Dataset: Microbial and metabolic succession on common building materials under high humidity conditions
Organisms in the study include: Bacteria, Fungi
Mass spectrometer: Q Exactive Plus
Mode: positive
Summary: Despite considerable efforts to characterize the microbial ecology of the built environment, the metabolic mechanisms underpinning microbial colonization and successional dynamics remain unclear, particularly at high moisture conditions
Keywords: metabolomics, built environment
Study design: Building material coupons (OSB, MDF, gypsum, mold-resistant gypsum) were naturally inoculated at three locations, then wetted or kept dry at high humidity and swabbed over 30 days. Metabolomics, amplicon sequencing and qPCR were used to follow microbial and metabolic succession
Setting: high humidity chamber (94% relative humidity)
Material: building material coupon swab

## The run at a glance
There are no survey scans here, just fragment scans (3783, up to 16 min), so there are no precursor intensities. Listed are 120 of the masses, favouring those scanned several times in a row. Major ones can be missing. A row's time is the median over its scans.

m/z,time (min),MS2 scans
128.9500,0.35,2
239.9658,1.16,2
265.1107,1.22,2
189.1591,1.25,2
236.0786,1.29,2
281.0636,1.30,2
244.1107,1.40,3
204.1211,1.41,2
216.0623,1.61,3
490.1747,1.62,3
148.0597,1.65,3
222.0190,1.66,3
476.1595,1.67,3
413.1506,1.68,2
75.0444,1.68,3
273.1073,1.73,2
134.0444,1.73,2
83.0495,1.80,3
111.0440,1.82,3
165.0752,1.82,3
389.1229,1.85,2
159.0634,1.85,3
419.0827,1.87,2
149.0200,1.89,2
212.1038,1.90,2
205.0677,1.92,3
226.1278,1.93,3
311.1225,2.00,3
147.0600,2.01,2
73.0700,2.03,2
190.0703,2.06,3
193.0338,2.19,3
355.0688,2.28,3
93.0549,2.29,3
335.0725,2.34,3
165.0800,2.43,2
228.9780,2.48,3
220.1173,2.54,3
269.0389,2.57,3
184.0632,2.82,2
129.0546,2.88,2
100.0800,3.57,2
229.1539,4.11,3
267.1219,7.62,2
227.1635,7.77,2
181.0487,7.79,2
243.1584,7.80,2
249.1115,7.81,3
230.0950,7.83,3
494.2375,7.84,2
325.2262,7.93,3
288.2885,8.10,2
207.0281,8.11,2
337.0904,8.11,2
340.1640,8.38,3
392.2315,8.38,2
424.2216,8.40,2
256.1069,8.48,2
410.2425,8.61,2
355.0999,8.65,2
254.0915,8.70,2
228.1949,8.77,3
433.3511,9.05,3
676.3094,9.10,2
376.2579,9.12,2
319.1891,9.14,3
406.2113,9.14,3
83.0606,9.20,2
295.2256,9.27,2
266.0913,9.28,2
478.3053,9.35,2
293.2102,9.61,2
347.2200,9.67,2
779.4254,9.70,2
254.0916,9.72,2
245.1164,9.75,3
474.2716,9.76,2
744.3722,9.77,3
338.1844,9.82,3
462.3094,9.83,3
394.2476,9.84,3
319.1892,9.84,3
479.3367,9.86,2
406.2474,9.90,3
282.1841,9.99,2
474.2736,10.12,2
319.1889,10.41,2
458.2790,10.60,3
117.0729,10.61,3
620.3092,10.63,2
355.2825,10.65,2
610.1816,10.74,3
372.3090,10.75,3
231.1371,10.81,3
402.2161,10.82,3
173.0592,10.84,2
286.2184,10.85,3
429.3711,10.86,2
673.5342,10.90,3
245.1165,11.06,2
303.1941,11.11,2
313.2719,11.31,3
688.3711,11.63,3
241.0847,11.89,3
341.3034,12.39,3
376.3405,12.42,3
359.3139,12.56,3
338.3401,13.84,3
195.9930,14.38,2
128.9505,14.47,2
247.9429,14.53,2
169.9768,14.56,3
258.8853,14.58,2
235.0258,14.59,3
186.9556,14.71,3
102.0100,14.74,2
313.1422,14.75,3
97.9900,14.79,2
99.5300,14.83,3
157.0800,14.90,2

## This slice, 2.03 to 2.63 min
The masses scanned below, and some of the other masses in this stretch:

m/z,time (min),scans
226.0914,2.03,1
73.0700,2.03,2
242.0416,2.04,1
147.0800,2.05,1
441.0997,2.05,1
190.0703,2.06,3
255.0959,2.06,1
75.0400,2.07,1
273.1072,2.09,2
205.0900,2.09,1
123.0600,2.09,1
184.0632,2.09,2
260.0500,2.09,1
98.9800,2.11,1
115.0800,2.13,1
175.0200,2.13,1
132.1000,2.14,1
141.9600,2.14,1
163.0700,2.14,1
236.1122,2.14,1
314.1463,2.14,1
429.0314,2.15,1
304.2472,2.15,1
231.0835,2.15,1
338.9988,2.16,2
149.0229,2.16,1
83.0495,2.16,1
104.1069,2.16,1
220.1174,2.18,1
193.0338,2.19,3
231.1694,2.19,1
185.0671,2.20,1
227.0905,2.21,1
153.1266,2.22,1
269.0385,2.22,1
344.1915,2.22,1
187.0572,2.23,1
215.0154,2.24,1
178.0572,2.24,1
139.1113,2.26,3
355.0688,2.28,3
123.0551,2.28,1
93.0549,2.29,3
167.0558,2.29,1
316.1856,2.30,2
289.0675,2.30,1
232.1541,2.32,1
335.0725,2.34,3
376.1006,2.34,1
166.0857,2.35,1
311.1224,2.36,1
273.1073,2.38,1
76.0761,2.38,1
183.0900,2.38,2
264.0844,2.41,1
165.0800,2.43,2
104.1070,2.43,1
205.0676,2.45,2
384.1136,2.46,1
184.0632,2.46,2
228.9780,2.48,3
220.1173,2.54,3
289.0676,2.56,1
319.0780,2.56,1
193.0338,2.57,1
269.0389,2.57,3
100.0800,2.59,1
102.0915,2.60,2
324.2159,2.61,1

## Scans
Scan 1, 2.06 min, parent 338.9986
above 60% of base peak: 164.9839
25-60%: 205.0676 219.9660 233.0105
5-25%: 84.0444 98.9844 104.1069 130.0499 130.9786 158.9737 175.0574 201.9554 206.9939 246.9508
Reads as iron adduct ion (FeC9H15O10+). This scan alone may not settle the call. Estimated probability 0.72.

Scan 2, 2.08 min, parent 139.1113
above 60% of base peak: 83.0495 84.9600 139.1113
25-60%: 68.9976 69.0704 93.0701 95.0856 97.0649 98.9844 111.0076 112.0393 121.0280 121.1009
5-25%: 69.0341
Likely formula C9H14O ([M+H]+, ion C9H15O+). Estimated probability 0.74.
Chance of each structure for C9H14O [M+H]+:
0.04 Isophorone, CC1=CC(=O)CC(C)(C)C1
0.04 7-methylocta-1,6-dien-3-one, C=CC(=O)CCC=C(C)C
0.03 Trans,cis-2,6-Nonadienal, CCC=CCCC=CC=O
0.89 not listed
Peak formulas, by exact mass:
m/z 69.0341 C4H5O+ (C5H10 lost)
m/z 69.0704 C5H9+ (C4H6O lost)
m/z 83.0495 C5H7O+ (C4H8 lost)
m/z 93.0701 C7H9+ (C2H6O lost)
m/z 95.0856 C7H11+ (C2H4O lost)
m/z 97.0649 C6H9O+ (C3H6 lost)
m/z 121.1009 C9H13+ (H2O lost)
m/z 139.1113 precursor

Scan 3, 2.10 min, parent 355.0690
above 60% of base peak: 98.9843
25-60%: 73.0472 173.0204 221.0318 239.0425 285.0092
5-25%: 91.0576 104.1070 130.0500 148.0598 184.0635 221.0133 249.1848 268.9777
Reads as siloxane background ion. This scan alone may not settle the call. Estimated probability 0.93.

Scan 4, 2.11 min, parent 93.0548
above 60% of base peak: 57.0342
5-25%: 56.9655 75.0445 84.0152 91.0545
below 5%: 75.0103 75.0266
Best ion formula, uncertain: C3H9O3+. This spectrum alone may not be enough to confirm it. Estimated probability 0.52.
Chance of each structure for C3H8O3 [M+H]+:
0.19 Glycerol, OCC(O)CO
0.04 propane-1,1,2-triol, CC(O)C(O)O
0.77 not listed
Peak formulas, by exact mass:
m/z 57.0342 C3H5O+ (2 H2O lost)
m/z 75.0445 C3H7O2+ (H2O lost)

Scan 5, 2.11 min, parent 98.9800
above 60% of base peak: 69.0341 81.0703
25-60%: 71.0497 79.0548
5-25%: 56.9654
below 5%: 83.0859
Unknown.

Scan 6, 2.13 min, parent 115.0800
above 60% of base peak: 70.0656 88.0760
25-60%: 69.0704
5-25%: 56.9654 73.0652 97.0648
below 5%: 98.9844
No confident match or formula.

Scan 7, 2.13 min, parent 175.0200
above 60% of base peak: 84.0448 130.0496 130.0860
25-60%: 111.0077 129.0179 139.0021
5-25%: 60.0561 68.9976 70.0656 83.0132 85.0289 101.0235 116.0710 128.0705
Not annotated.

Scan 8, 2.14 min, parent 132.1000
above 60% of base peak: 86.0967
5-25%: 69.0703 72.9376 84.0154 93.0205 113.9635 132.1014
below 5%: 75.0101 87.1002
Likely formula C6H13NO2 ([M+H]+, ion C6H14NO2+). Estimated probability 0.86.
Peak formulas, by exact mass:
m/z 69.0703 C5H9+ (CH5NO2 lost)
m/z 86.0967 C5H12N+ (CH2O2 lost)
m/z 132.1014 precursor

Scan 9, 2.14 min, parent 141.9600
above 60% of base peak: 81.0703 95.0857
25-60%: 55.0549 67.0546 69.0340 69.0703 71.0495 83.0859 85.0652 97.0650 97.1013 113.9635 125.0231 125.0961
Unassigned.

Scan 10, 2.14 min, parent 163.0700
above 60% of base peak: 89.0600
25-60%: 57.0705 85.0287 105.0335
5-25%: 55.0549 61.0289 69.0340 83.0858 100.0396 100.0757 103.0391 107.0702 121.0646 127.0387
Small ions: 107.0702 C4H11O3+, 103.0391 C4H7O3+, 100.0757 C5H10NO+, 100.0396 C4H6NO2+, 89.0600 C4H9O2+, 85.0287 C4H5O2+, 61.0289 C2H5O2+. Possible markers: 89.0600 (polyethylene glycol unit).

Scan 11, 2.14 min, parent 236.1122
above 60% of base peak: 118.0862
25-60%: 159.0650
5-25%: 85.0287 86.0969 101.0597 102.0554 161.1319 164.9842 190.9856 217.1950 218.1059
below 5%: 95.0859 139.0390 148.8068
Likely formula C9H17NO6 ([M+H]+, ion C9H18NO6+). Estimated probability 0.77.
Chance of each structure:
0.16 triacetin, CC(=O)OCC(COC(C)=O)OC(C)=O as [M+NH4]+
0.06 2-[[bis(2-hydroxyethyl)amino]methyl]butanedioic acid, O=C(O)CC(CN(CCO)CCO)C(=O)O as [M+H]+
0.78 not listed
Peak formulas, by exact mass:
m/z 85.0287 C4H5O2+ (C5H13NO4 lost)
m/z 86.0969 C5H12N+ (C4H6O6 lost)
m/z 95.0859 C7H11+ (C2H7NO6 lost)
m/z 101.0597 C5H9O2+ (C4H9NO4 lost)
m/z 102.0554 C4H8NO2+ (C5H10O4 lost)
m/z 118.0862 C5H12NO2+ (C4H6O4 lost)
m/z 139.0390 C7H7O3+
m/z 159.0650 C7H11O4+ (C2H7NO2 lost)

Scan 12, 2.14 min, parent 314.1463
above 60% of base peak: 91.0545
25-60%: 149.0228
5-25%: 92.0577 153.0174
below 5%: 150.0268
[M+H]+ of C19H20O4; a weak lead is Benzyl butyl phthalate, CCCCOC(=O)c1ccccc1C(=O)OCc1ccccc1 or something close to it. The selected precursor is its M+1 isotope peak. Estimated probability 0.68.

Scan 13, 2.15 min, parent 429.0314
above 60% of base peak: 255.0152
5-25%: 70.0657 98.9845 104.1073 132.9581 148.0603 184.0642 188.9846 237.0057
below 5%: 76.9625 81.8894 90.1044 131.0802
Small ions: 104.1073 C5H14NO+, 70.0657 C4H8N+.

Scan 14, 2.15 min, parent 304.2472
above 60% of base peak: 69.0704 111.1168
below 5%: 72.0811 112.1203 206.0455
Tentatively 2,2,4-Trimethyl-1,3-pentadienol diisobutyrate, CC(C)C(=O)OCC(C)(C)C(OC(=O)C(C)C)C(C)C (C16H30O4, [M+NH4]+). Estimated probability 0.64.
Chance of each structure for C16H30O4 [M+NH4]+:
0.64 2,2,4-Trimethyl-1,3-pentadienol diisobutyrate, CC(C)C(=O)OCC(C)(C)C(OC(=O)C(C)C)C(C)C
0.04 (3-butanoyloxy-2,2,4-trimethylpentyl) butanoate, CCCC(=O)OCC(C)(C)C(OC(=O)CCC)C(C)C
0.32 not listed
Peak formulas, by exact mass:
m/z 69.0704 C5H9+
m/z 111.1168 C8H15+ (C8H19NO4 lost)

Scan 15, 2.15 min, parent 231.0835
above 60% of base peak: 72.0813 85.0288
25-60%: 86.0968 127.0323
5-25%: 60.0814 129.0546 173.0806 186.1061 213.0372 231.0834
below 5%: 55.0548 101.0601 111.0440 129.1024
Unknown.

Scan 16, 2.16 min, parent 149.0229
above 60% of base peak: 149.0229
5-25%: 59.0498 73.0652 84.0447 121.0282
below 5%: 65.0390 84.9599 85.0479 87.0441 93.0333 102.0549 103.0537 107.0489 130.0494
Best ion formula, uncertain: C8H5O3+.

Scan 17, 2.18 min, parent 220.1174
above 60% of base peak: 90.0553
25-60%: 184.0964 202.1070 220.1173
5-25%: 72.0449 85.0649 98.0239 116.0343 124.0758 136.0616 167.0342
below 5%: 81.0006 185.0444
Level 3: C9H17NO5 | [M+H]+ | pantothenic acid or isomer | CC(C)(CO)C(O)C(=O)NCCC(=O)O.
Peak formulas, by exact mass:
m/z 72.0449 C3H6NO+ (C6H12O4 lost)
m/z 85.0649 C5H9O+ (C4H9NO4 lost)
m/z 90.0553 C3H8NO2+ (C6H10O3 lost)
m/z 98.0239 C4H4NO2+
m/z 116.0343 C4H6NO3+ (C5H12O2 lost)
m/z 124.0758 C7H10NO+
m/z 184.0964 C9H14NO3+ (2 H2O lost)
m/z 202.1070 C9H16NO4+ (H2O lost)
m/z 220.1173 precursor

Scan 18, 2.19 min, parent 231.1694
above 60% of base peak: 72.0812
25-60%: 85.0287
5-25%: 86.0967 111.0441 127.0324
Likely formula C11H22N2O3 ([M+H]+, ion C11H23N2O3+). Estimated probability 0.96. Class: Carboxylic acids and derivatives.
Chance of each structure for C11H22N2O3 [M+H]+:
0.07 Valylleucine, CC(C)CC(NC(=O)C(N)C(C)C)C(=O)O
0.07 ValylIsoleucine, CCC(C)C(NC(=O)C(N)C(C)C)C(=O)O
0.86 not listed
Peak formulas, by exact mass:
m/z 72.0812 C4H10N+ (C7H13NO3 lost)
m/z 85.0287 C4H5O2+ (C7H18N2O lost)
m/z 86.0967 C5H12N+ (C6H11NO3 lost)
m/z 111.0441 C6H7O2+

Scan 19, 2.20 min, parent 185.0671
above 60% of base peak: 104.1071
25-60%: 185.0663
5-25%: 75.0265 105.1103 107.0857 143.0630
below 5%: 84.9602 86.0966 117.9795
Tentatively choline sulfate, C[N+](C)(C)CCOS(=O)(=O)[O-] (C5H13NO4S, [M+H]+). The selected precursor is its M+1 isotope peak. Estimated probability 0.60.

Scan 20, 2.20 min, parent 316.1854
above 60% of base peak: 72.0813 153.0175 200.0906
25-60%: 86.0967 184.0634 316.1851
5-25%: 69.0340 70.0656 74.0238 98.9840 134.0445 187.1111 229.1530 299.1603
Best ion formula, uncertain: C14H26N3O5+. Estimated probability 0.66.
Chance of each structure for C14H25N3O5 [M+H]+:
0.10 CCC(C)C(NC(=O)C1OC1C(=O)O)C(=O)NCCCCN
0.08 CC(C)CC(NC(=O)C1OC1C(=O)O)C(=O)NCCCCN
0.82 not listed
Peak formulas, by exact mass:
m/z 69.0340 C4H5O+
m/z 70.0656 C4H8N+
m/z 72.0813 C4H10N+
m/z 74.0238 C2H4NO2+
m/z 86.0967 C5H12N+
m/z 134.0445 C4H8NO4+ (C10H18N2O lost)
m/z 153.0175 C7H5O4+
m/z 184.0634 C11H8N2O+•
m/z 187.1111 C13H15O+
m/z 200.0906 C9H14NO4+ (C5H12N2O lost)
m/z 299.1603 C14H23N2O5+ (NH3 lost)
m/z 316.1851 precursor

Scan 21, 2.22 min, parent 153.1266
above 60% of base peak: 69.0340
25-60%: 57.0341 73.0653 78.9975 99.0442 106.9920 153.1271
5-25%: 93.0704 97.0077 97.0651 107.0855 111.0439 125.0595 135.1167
Likely formula C10H16O ([M+H]+, ion C10H17O+). Estimated probability 0.71.
Chance of each structure for C10H16O [M+H]+:
0.04 Pinocarveol, C=C1C(O)CC2CC1C2(C)C
0.04 Pulegone, CC(C)=C1CCC(C)CC1=O
0.03 Myrtenol, CC1(C)C2CC=C(CO)C1C2
0.03 Fenchone, CC12CCC(C1)C(C)(C)C2=O
0.86 not listed
Peak formulas, by exact mass:
m/z 57.0341 C3H5O+ (C7H12 lost)
m/z 69.0340 C4H5O+ (C6H12 lost)
m/z 73.0653 C4H9O+ (C6H8 lost)
m/z 93.0704 C7H9+ (C3H8O lost)
m/z 97.0651 C6H9O+ (C4H8 lost)
m/z 107.0855 C8H11+ (C2H6O lost)
m/z 135.1167 C10H15+ (H2O lost)
m/z 153.1271 precursor

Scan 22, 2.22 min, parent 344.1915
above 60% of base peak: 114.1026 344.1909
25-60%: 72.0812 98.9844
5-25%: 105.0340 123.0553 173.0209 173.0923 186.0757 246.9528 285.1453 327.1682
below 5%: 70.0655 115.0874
Likely formula C14H25N5O5 ([M+H]+, ion C14H26N5O5+). Estimated probability 0.85.
Chance of each structure for C14H25N5O5 [M+H]+:
0.17 CC(C)C(NC(=O)C1OC1C(=O)O)C(=O)NCCCCNC(=N)N (in silico)
0.83 not listed
Peak formulas, by exact mass:
m/z 70.0655 C4H8N+
m/z 72.0812 C4H10N+
m/z 105.0340 C7H5O+
m/z 114.1026 C5H12N3+
m/z 115.0874 C5H11N2O+
m/z 123.0553 C6H7N2O+
m/z 173.0923 C7H13N2O3+ (C7H13N3O2 lost)
m/z 186.0757 C8H12NO4+ (C6H14N4O lost)
m/z 285.1453 C13H21N2O5+ (CH5N3 lost)
m/z 344.1909 precursor

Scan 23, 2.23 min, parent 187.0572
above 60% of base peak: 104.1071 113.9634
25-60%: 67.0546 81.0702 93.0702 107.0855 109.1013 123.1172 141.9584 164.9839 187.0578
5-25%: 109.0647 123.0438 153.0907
The ion is C6H12NaO5+. This ion alone may not settle the call. Some main peaks are unassigned, so the spectrum may be mixed.

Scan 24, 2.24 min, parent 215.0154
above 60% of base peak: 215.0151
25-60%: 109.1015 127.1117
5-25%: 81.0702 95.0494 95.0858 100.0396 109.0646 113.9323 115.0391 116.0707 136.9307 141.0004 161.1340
Best ion formula, uncertain: C6H8NaO7+. This ion alone may not settle the call.

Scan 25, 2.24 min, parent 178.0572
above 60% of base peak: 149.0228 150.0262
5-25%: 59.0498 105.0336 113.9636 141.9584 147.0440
Tentatively Monoethyl phthalate, CCOC(=O)c1ccccc1C(=O)O (C10H10O4, [M+H-H2O]+). The selected precursor is its M+1 isotope peak. Estimated probability 0.58.

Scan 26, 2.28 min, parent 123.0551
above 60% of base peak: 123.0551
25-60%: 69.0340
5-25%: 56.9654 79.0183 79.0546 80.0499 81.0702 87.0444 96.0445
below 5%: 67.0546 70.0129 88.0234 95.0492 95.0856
Likely Nicotinamide, NC(=O)c1cccnc1 (C6H6N2O, [M+H]+).

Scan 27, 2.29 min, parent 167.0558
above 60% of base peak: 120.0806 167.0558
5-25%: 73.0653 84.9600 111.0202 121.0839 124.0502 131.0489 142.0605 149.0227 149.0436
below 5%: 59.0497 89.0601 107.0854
Best ion formula, uncertain: C6H7N4O2+. This spectrum alone may not be enough to confirm it. Some main peaks are unassigned, so the spectrum may be mixed.

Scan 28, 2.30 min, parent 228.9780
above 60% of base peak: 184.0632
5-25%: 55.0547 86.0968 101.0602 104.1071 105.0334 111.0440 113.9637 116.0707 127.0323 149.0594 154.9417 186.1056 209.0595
Not annotated.

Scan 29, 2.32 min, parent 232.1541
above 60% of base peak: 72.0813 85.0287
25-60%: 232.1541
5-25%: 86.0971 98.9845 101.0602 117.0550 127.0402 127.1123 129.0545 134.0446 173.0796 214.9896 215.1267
Best ion formula, uncertain: C11H22NO4+. Estimated probability 0.79.
Peak formulas, by exact mass:
m/z 72.0813 C4H10N+ (C7H12O4 lost)
m/z 85.0287 C4H5O2+ (C7H17NO2 lost)
m/z 86.0971 C5H12N+ (C6H10O4 lost)
m/z 101.0602 C5H9O2+ (C6H13NO2 lost)
m/z 117.0550 C5H9O3+ (C6H13NO lost)
m/z 127.1123 C8H15O+ (C3H7NO3 lost)
m/z 129.0545 C6H9O3+ (C5H13NO lost)
m/z 134.0446 C4H8NO4+ (C7H14 lost)
m/z 215.1267 C11H19O4+ (NH3 lost)
m/z 232.1541 precursor

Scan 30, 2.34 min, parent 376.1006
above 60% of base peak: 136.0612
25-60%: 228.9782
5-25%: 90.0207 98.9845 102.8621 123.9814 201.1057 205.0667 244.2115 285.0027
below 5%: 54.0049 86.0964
Likely formula C12H18N5O7P ([M+H]+, ion C12H19N5O7P+). Estimated probability 0.76. Class: Purine nucleotides. This scan alone may not settle the call.
Chance of each structure for C12H18N5O7P [M+H]+:
0.17 CCOP(=O)(O)OCC1OC(n2cnc3c(N)ncnc32)C(O)C1O
0.83 not listed
Peak formulas, by exact mass:
m/z 86.0964 C5H12N+
m/z 228.9782 C7H4NO6P+•

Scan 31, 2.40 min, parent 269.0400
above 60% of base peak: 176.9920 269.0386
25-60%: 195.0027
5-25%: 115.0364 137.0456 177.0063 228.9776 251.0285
Tentatively glycero-3-phospho-(1'-glycerol), O=P(O)(OCC(O)CO)OCC(O)CO (C6H15O8P, [M+Na]+). Estimated probability 0.51.
Chance of each structure for C6H15O8P [M+Na]+:
0.51 glycero-3-phospho-(1'-glycerol), O=P(O)(OCC(O)CO)OCC(O)CO
0.08 bis(1,3-dihydroxypropan-2-yl) hydrogen phosphate, O=P(O)(OC(CO)CO)OC(CO)CO
0.41 not listed
Peak formulas, by exact mass:
m/z 115.0364 C3H8NaO3+ (C3H7O5P lost)
m/z 176.9920 C3H7NaO5P+ (C3H8O3 lost)
m/z 195.0027 C3H9NaO6P+ (C3H6O2 lost)
m/z 251.0285 C6H13NaO7P+ (H2O lost)
m/z 269.0386 precursor

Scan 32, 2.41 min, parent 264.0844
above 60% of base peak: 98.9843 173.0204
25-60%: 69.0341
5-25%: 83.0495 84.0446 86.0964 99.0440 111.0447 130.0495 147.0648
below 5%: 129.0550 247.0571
Best ion formula, uncertain: C11H15NNaO5+. This ion alone may not settle the call. Estimated probability 0.76.
Peak formulas, by exact mass:
m/z 69.0341 C4H5O+ (C7H10NNaO4 lost)
m/z 83.0495 C5H7O+ (C6H8NNaO4 lost)
m/z 84.0446 C4H6NO+ (C7H9NaO4 lost)
m/z 86.0964 C5H12N+ (C6H3NaO5 lost)
m/z 99.0440 C5H7O2+ (C6H8NNaO3 lost)
m/z 111.0447 C6H7O2+ (C5H8NNaO3 lost)
m/z 129.0550 C6H9O3+ (C5H6NNaO2 lost)
m/z 130.0495 C5H8NO3+ (C6H7NaO2 lost)
m/z 147.0648 C6H11O4+ (C5H4NNaO lost)
m/z 173.0204 C8H6NaO3+ (C3H9NO2 lost)
m/z 247.0571 C11H12NaO5+ (NH3 lost)

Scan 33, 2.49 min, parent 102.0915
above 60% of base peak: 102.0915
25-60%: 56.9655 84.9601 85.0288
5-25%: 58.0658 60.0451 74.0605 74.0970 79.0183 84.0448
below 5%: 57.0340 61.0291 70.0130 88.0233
The ion is C5H12NO+.

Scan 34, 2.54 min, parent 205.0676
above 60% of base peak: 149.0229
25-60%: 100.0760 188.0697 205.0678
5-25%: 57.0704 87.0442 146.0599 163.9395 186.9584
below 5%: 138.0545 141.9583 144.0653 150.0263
Best ion formula, uncertain: C6H14NaO6+. Some main peaks are unassigned, so the spectrum may be mixed.

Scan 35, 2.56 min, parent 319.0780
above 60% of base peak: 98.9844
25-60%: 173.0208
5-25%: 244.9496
Best ion formula, uncertain: C9H20O10P+. This ion alone may not settle the call. Estimated probability 0.54.
Peak formulas, by exact mass:
m/z 98.9844 H4O4P+
m/z 173.0208 C3H10O6P+ (C6H10O4 lost)

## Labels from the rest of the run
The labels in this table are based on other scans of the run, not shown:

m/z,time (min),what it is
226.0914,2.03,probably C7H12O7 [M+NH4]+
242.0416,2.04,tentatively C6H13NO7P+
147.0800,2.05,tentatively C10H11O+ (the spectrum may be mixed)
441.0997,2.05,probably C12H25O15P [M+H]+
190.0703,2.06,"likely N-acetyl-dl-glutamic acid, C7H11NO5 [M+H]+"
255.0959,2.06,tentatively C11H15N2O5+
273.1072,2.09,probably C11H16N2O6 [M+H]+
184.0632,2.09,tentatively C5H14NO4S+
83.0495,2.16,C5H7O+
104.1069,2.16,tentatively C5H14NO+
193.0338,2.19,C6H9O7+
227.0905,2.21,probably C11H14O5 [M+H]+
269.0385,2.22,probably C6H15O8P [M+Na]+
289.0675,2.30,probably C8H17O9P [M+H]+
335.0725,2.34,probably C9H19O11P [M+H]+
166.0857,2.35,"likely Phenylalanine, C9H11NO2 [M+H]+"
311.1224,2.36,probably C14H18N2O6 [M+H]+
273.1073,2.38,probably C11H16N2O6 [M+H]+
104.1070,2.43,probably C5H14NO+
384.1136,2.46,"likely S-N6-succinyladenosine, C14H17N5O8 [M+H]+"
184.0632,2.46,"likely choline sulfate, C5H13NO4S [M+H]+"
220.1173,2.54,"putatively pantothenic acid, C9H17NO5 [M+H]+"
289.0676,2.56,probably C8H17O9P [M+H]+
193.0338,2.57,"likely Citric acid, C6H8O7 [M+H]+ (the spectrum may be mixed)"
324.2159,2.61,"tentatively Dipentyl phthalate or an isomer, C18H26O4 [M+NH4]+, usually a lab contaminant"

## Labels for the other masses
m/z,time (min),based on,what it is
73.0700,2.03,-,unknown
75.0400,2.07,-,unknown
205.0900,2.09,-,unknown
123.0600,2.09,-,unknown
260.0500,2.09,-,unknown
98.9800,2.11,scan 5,unknown
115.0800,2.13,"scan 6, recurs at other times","unknown (perhaps background, or a peak's tail)"
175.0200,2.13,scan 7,unknown
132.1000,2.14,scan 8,probably C6H13NO2 [M+H]+
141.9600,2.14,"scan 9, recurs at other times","unknown (perhaps background, or a peak's tail)"
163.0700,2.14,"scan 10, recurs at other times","unknown (perhaps background, or a peak's tail)"
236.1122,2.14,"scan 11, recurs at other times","probably C9H17NO6 [M+H]+ (perhaps background, or a peak's tail)"
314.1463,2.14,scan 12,perhaps an isotope peak of C19H21O4+
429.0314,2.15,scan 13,unknown
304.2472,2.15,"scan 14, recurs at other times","tentatively 2,2,4-Trimethyl-1,3-pentadienol diisobutyrate, C16H30O4 [M+NH4]+, usually a lab contaminant (perhaps background, or a peak's tail)"
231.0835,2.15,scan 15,unknown
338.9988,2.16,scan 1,probably an iron adduct ion
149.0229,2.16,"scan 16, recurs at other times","tentatively C8H5O3+ (perhaps background, or a peak's tail)"
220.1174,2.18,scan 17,"tentatively pantothenic acid or an isomer, C9H17NO5 [M+H]+"
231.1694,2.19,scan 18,probably C11H22N2O3 [M+H]+
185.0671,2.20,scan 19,perhaps an isotope peak of C5H14NO4S+
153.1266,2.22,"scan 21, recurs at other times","probably C10H16O [M+H]+ (perhaps background, or a peak's tail)"
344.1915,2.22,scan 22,probably C14H25N5O5 [M+H]+
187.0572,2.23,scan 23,probably C6H12NaO5+ (the spectrum may be mixed)
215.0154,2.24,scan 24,tentatively C6H8NaO7+
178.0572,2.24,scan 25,perhaps an isotope peak of C10H9O3+
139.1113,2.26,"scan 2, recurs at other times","probably C9H14O [M+H]+ (perhaps background, or a peak's tail)"
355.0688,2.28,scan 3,probably a siloxane background ion
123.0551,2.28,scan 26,"likely Nicotinamide, C6H6N2O [M+H]+"
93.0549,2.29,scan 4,tentatively C3H9O3+
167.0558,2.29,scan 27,tentatively C6H7N4O2+ (the spectrum may be mixed)
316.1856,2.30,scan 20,tentatively C14H26N3O5+
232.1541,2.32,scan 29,tentatively C11H22NO4+
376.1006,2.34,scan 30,probably C12H18N5O7P [M+H]+
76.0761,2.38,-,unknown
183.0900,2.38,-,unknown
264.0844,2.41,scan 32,tentatively C11H15NNaO5+
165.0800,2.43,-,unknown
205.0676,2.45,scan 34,tentatively C6H14NaO6+ (the spectrum may be mixed)
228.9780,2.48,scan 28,unknown
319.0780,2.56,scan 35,tentatively C9H20O10P+
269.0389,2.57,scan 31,"tentatively glycero-3-phospho-(1'-glycerol), C6H15O8P [M+Na]+"
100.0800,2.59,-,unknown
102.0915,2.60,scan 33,probably C5H12NO+